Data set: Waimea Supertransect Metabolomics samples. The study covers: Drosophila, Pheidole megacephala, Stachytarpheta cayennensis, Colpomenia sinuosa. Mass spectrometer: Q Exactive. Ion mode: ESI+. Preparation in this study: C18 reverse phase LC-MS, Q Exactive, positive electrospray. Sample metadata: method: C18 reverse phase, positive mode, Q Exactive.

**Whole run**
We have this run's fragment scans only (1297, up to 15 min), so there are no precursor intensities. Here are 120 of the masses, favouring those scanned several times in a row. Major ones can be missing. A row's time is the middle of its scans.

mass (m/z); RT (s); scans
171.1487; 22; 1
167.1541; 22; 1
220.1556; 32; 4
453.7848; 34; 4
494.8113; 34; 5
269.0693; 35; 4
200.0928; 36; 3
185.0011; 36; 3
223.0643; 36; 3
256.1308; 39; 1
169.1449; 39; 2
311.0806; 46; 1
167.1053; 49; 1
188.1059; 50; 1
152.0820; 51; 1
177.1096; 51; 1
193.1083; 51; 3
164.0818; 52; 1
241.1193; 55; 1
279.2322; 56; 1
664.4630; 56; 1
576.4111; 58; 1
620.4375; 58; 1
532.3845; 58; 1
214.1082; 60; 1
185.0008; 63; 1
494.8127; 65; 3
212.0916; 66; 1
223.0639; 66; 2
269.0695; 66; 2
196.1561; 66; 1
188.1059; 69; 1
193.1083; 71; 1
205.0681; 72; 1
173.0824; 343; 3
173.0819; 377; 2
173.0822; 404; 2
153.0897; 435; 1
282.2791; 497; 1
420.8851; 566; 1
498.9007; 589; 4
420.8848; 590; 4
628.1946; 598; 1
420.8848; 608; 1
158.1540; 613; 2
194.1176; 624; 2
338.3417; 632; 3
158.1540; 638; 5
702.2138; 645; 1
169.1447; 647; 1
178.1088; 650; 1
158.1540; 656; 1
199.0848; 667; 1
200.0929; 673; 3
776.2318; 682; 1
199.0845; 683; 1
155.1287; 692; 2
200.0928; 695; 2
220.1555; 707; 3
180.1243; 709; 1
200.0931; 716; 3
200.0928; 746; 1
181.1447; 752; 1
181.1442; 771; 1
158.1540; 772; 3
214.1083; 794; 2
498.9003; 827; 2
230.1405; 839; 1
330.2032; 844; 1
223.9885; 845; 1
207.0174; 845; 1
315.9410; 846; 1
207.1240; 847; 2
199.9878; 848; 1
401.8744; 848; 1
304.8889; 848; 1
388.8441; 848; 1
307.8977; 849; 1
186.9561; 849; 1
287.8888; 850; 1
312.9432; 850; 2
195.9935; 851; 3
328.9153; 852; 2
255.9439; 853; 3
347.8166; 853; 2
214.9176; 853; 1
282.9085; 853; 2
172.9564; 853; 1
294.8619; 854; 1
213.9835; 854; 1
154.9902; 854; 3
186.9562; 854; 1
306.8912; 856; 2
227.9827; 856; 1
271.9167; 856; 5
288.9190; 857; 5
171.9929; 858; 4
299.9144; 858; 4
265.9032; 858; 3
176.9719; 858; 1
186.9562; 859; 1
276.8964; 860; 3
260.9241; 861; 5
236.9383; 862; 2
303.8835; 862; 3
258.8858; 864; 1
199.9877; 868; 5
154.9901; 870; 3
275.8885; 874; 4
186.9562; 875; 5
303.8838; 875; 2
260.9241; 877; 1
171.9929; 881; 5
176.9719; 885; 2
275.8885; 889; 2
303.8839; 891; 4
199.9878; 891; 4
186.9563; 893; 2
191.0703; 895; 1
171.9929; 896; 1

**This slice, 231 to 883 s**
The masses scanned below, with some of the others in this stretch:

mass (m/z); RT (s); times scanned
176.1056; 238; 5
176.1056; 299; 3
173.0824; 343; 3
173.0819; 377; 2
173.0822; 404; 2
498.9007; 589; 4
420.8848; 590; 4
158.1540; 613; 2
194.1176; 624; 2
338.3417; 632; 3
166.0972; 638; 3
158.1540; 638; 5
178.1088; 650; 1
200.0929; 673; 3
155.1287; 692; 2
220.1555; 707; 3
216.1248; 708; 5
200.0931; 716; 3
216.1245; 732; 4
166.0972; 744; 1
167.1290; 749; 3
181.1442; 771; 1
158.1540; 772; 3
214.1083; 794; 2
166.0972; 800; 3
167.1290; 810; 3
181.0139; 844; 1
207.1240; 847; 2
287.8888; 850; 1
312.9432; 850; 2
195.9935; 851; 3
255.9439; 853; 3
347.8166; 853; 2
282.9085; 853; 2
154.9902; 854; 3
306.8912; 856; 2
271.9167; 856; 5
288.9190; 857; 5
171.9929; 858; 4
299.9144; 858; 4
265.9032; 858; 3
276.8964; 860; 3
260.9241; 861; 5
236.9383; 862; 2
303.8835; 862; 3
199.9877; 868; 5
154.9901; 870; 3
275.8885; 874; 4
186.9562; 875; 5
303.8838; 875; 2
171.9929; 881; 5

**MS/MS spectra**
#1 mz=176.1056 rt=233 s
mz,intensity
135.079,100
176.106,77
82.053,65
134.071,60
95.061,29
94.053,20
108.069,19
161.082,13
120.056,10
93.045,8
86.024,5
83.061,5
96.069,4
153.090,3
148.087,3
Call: Ion formula C9H15NNaO+; adduct and structure open. Another ion of the same compound would help confirm this.
Fragment ions:
- m/z 135.079 C7H12NaO+ loss of C2H3N
- m/z 176.106 C9H15NNaO+ precursor

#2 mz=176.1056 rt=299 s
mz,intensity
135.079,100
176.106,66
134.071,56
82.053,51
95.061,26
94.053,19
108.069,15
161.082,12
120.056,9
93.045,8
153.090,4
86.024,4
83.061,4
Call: Ion formula C9H15NNaO+; adduct and structure open. Another ion of the same compound would help confirm this.
Fragment ions:
- m/z 135.079 C7H12NaO+ loss of C2H3N
- m/z 176.106 C9H15NNaO+ precursor

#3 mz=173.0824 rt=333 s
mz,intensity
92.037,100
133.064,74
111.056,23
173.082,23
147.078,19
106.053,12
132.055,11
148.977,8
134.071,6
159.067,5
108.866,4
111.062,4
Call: Ion C9H9N4+; neutral C9H8N4, RDBE 8; structure open.
Fragment ions:
- m/z 132.055 C7H6N3+ loss of C2H3N
- m/z 159.067 C8H7N4+ loss of CH2
- m/z 173.082 C9H9N4+ precursor

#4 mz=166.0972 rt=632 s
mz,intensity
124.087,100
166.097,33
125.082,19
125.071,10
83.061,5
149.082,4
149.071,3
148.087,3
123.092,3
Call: Ion C8H12N3O+, likely [M+H]+ of C8H11N3O; structure open.
Fragment ions:
- m/z 83.061 C4H7N2+ loss of C4H5NO
- m/z 124.087 C6H10N3+ loss of C2H2O
- m/z 125.071 C6H9N2O+ loss of C2H3N
- m/z 166.097 C8H12N3O+ precursor
Chance of each structure for C8H11N3O [M+H]+:
- N-(2,5-dimethylpyrimidin-4-yl)acetamide, CC(=O)Nc1nc(C)ncc1C (in silico) (0.09)
- CC(=O)Nc1cnc(C)nc1C (in silico) (0.04)
- CC(=O)Nc1nc(C)cnc1C (in silico) (0.04)
- none of these (0.83)

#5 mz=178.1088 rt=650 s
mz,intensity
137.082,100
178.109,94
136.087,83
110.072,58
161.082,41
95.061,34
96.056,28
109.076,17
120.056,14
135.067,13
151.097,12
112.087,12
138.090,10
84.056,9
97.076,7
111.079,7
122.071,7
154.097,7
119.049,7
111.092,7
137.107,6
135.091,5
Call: Ion formula C8H12N5+; adduct and structure open.
Fragment ions:
- m/z 84.056 C3H6N3+ loss of C5H6N2
- m/z 95.061 C5H7N2+ loss of C3H5N3
- m/z 96.056 C4H6N3+ loss of C4H6N2
- m/z 97.076 C5H9N2+ loss of C3H3N3
- m/z 109.076 C6H9N2+ loss of C2H3N3
- m/z 110.072 C5H8N3+ loss of C3H4N2
- m/z 111.092 C6H11N2+ loss of C2HN3
- m/z 112.087 C5H10N3+ loss of C3H2N2
- m/z 120.056 C6H6N3+ loss of C2H6N2
- m/z 122.071 C6H8N3+ loss of C2H4N2
- m/z 135.067 C6H7N4+ loss of C2H5N
- m/z 136.087 C7H10N3+ loss of CH2N2
- m/z 137.082 C6H9N4+ loss of C2H3N
- m/z 151.097 C7H11N4+ loss of HCN
- m/z 161.082 C8H9N4+ loss of NH3
- m/z 178.109 C8H12N5+ precursor

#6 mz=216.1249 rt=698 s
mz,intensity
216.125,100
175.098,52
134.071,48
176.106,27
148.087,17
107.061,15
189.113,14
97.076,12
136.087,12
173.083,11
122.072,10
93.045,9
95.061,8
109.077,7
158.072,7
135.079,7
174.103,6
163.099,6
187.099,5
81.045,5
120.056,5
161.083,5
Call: Ion formula C9H15N5Na+; adduct and structure open. Another ion of the same compound would help confirm this.
Fragment ions:
- m/z 81.045 C4H5N2+
- m/z 93.045 C5H5N2+
- m/z 95.061 C5H7N2+
- m/z 97.076 C5H9N2+
- m/z 107.061 C6H7N2+
- m/z 109.077 C6H9N2+
- m/z 120.056 C6H6N3+ loss of C3H9N2Na
- m/z 122.072 C6H8N3+ loss of C3H7N2Na
- m/z 136.087 C7H10N3+ loss of C2H5N2Na
- m/z 148.087 C8H10N3+ loss of CH5N2Na
- m/z 161.083 C8H9N4+
- m/z 163.099 C8H11N4+ loss of CH4NNa
- m/z 175.098 C9H11N4+
- m/z 189.113 C8H14N4Na+ loss of HCN
- m/z 216.125 C9H15N5Na+ precursor

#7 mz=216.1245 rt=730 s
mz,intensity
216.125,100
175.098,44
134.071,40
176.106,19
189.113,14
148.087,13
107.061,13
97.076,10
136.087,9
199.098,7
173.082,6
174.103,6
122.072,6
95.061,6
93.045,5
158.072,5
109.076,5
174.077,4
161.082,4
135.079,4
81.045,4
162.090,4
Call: Ion formula probably C9H15N5Na+. Another ion of the same compound would help confirm this.
Fragment ions:
- m/z 81.045 C4H5N2+
- m/z 93.045 C5H5N2+
- m/z 95.061 C5H7N2+
- m/z 97.076 C5H9N2+
- m/z 107.061 C6H7N2+
- m/z 109.076 C6H9N2+
- m/z 122.072 C6H8N3+ loss of C3H7N2Na
- m/z 136.087 C7H10N3+ loss of C2H5N2Na
- m/z 161.082 C8H9N4+
- m/z 174.077 C6H9N5Na+ loss of C3H6
- m/z 189.113 C8H14N4Na+ loss of HCN
- m/z 199.098 C9H12N4Na+ loss of NH3
- m/z 216.125 C9H15N5Na+ precursor

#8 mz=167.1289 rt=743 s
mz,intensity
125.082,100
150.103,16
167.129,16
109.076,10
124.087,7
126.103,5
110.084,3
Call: Ion C8H15N4+, likely [M+H]+ of C8H14N4; structure open.
Fragment ions:
- m/z 109.076 C6H9N2+ loss of C2H6N2
- m/z 124.087 C6H10N3+ loss of C2H5N
- m/z 125.082 C5H9N4+ loss of C3H6
- m/z 126.103 C6H12N3+ loss of C2H3N
- m/z 150.103 C8H12N3+ loss of NH3
- m/z 167.129 C8H15N4+ precursor

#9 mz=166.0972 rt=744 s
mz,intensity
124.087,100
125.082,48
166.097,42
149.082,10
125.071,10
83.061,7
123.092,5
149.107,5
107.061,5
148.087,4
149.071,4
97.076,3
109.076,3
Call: Ion C8H12N3O+, likely [M+H]+ of C8H11N3O; structure open.
Fragment ions:
- m/z 83.061 C4H7N2+ loss of C4H5NO
- m/z 107.061 C6H7N2+ loss of C2H5NO
- m/z 123.092 C7H11N2+ loss of HNCO
- m/z 124.087 C6H10N3+ loss of C2H2O
- m/z 125.071 C6H9N2O+ loss of C2H3N
- m/z 148.087 C8H10N3+ loss of H2O
- m/z 166.097 C8H12N3O+ precursor
Chance of each structure for C8H11N3O [M+H]+:
- N-(2,5-dimethylpyrimidin-4-yl)acetamide, CC(=O)Nc1nc(C)ncc1C (in silico) (0.09)
- CC(=O)Nc1cnc(C)nc1C (in silico) (0.04)
- CC(=O)Nc1nc(C)cnc1C (in silico) (0.04)
- none of these (0.83)

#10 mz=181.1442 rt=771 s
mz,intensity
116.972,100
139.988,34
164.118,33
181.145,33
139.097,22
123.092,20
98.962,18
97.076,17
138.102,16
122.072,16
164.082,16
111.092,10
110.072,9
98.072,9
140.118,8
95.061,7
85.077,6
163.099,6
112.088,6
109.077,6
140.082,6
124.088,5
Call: Ion formula probably C9H17N4+.

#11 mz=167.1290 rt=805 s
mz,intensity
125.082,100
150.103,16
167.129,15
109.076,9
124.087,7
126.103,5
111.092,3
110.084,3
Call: Ion C8H15N4+, likely [M+H]+ of C8H14N4; structure open.
Fragment ions:
- m/z 109.076 C6H9N2+ loss of C2H6N2
- m/z 124.087 C6H10N3+ loss of C2H5N
- m/z 125.082 C5H9N4+ loss of C3H6
- m/z 126.103 C6H12N3+ loss of C2H3N
- m/z 150.103 C8H12N3+ loss of NH3
- m/z 167.129 C8H15N4+ precursor

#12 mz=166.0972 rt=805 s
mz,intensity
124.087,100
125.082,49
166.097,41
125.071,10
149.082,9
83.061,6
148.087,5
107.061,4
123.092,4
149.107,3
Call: Ion C8H12N3O+, likely [M+H]+ of C8H11N3O; structure open.
Fragment ions:
- m/z 83.061 C4H7N2+ loss of C4H5NO
- m/z 124.087 C6H10N3+ loss of C2H2O
- m/z 125.071 C6H9N2O+ loss of C2H3N
- m/z 148.087 C8H10N3+ loss of H2O
- m/z 166.097 C8H12N3O+ precursor
Chance of each structure for C8H11N3O [M+H]+:
- N-(2,5-dimethylpyrimidin-4-yl)acetamide, CC(=O)Nc1nc(C)ncc1C (in silico) (0.09)
- CC(=O)Nc1cnc(C)nc1C (in silico) (0.04)
- CC(=O)Nc1nc(C)cnc1C (in silico) (0.04)
- none of these (0.83)

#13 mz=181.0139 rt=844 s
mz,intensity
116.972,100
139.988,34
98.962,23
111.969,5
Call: Likely inorganic or metal-containing ion.

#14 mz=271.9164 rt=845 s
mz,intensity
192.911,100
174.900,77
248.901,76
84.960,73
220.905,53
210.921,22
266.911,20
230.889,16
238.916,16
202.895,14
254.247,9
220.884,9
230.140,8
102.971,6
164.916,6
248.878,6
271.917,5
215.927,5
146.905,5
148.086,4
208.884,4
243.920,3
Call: Likely inorganic or metal-containing ion.

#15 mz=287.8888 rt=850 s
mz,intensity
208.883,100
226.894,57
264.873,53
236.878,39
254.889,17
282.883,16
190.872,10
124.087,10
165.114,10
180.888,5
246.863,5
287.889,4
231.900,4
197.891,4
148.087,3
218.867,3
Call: Likely inorganic or metal-containing ion.

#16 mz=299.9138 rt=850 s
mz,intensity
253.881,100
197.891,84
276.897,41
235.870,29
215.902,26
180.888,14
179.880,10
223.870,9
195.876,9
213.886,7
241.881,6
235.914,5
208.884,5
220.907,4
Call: Likely inorganic or metal-containing ion.

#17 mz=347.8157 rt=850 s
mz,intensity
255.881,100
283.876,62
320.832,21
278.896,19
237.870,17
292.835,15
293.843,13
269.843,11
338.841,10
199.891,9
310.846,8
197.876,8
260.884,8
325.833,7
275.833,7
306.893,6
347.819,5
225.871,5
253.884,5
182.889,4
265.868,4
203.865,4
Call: Likely inorganic or metal-containing ion.

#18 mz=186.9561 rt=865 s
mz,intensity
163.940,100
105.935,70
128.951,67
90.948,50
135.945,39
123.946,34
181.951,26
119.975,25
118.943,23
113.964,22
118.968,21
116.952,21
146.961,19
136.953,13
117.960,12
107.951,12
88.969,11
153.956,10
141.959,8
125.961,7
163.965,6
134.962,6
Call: Likely inorganic or metal-containing ion.

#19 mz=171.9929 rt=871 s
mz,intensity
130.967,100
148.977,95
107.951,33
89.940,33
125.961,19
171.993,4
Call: Likely inorganic or metal-containing ion.

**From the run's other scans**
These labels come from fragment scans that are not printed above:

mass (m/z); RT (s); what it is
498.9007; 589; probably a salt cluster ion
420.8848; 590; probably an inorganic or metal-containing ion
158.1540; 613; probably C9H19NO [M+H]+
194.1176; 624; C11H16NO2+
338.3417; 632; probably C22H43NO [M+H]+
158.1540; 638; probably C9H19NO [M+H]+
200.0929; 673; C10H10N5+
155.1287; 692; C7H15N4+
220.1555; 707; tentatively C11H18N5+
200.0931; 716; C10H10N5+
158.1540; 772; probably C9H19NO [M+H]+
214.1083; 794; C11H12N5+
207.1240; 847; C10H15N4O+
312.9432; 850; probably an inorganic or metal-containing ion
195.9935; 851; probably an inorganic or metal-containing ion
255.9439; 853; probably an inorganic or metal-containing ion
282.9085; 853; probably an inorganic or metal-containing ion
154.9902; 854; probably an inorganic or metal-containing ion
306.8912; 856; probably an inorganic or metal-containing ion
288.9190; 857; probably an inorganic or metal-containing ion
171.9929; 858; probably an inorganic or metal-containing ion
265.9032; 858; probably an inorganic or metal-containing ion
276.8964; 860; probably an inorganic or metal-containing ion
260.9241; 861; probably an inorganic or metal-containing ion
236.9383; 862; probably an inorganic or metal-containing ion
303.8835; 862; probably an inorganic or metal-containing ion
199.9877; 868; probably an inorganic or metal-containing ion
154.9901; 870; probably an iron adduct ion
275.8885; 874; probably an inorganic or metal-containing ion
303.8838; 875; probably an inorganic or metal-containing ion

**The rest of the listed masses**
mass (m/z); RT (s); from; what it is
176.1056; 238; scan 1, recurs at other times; probably C9H15NNaO+ (perhaps background, or a peak's tail)
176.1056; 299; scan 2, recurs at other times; probably C9H15NNaO+ (perhaps background, or a peak's tail)
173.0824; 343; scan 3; C9H9N4+
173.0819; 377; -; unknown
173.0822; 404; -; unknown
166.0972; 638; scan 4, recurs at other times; probably C8H11N3O [M+H]+ (perhaps background, or a peak's tail)
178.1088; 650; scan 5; C8H12N5+
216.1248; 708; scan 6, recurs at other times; probably C9H15N5Na+ (perhaps background, or a peak's tail)
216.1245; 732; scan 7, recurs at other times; tentatively C9H15N5Na+ (perhaps background, or a peak's tail)
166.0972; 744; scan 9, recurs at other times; probably C8H11N3O [M+H]+ (perhaps background, or a peak's tail)
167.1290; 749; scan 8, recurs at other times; probably C8H14N4 [M+H]+ (perhaps background, or a peak's tail)
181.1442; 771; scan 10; tentatively C9H17N4+
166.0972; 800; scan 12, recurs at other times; probably C8H11N3O [M+H]+ (perhaps background, or a peak's tail)
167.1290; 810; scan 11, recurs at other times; probably C8H14N4 [M+H]+ (perhaps background, or a peak's tail)
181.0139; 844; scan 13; probably an inorganic or metal-containing ion
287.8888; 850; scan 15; probably an inorganic or metal-containing ion
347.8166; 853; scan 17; probably an inorganic or metal-containing ion
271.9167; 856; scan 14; probably an inorganic or metal-containing ion
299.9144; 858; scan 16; probably an inorganic or metal-containing ion
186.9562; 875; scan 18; probably an inorganic or metal-containing ion
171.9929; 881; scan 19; probably an inorganic or metal-containing ion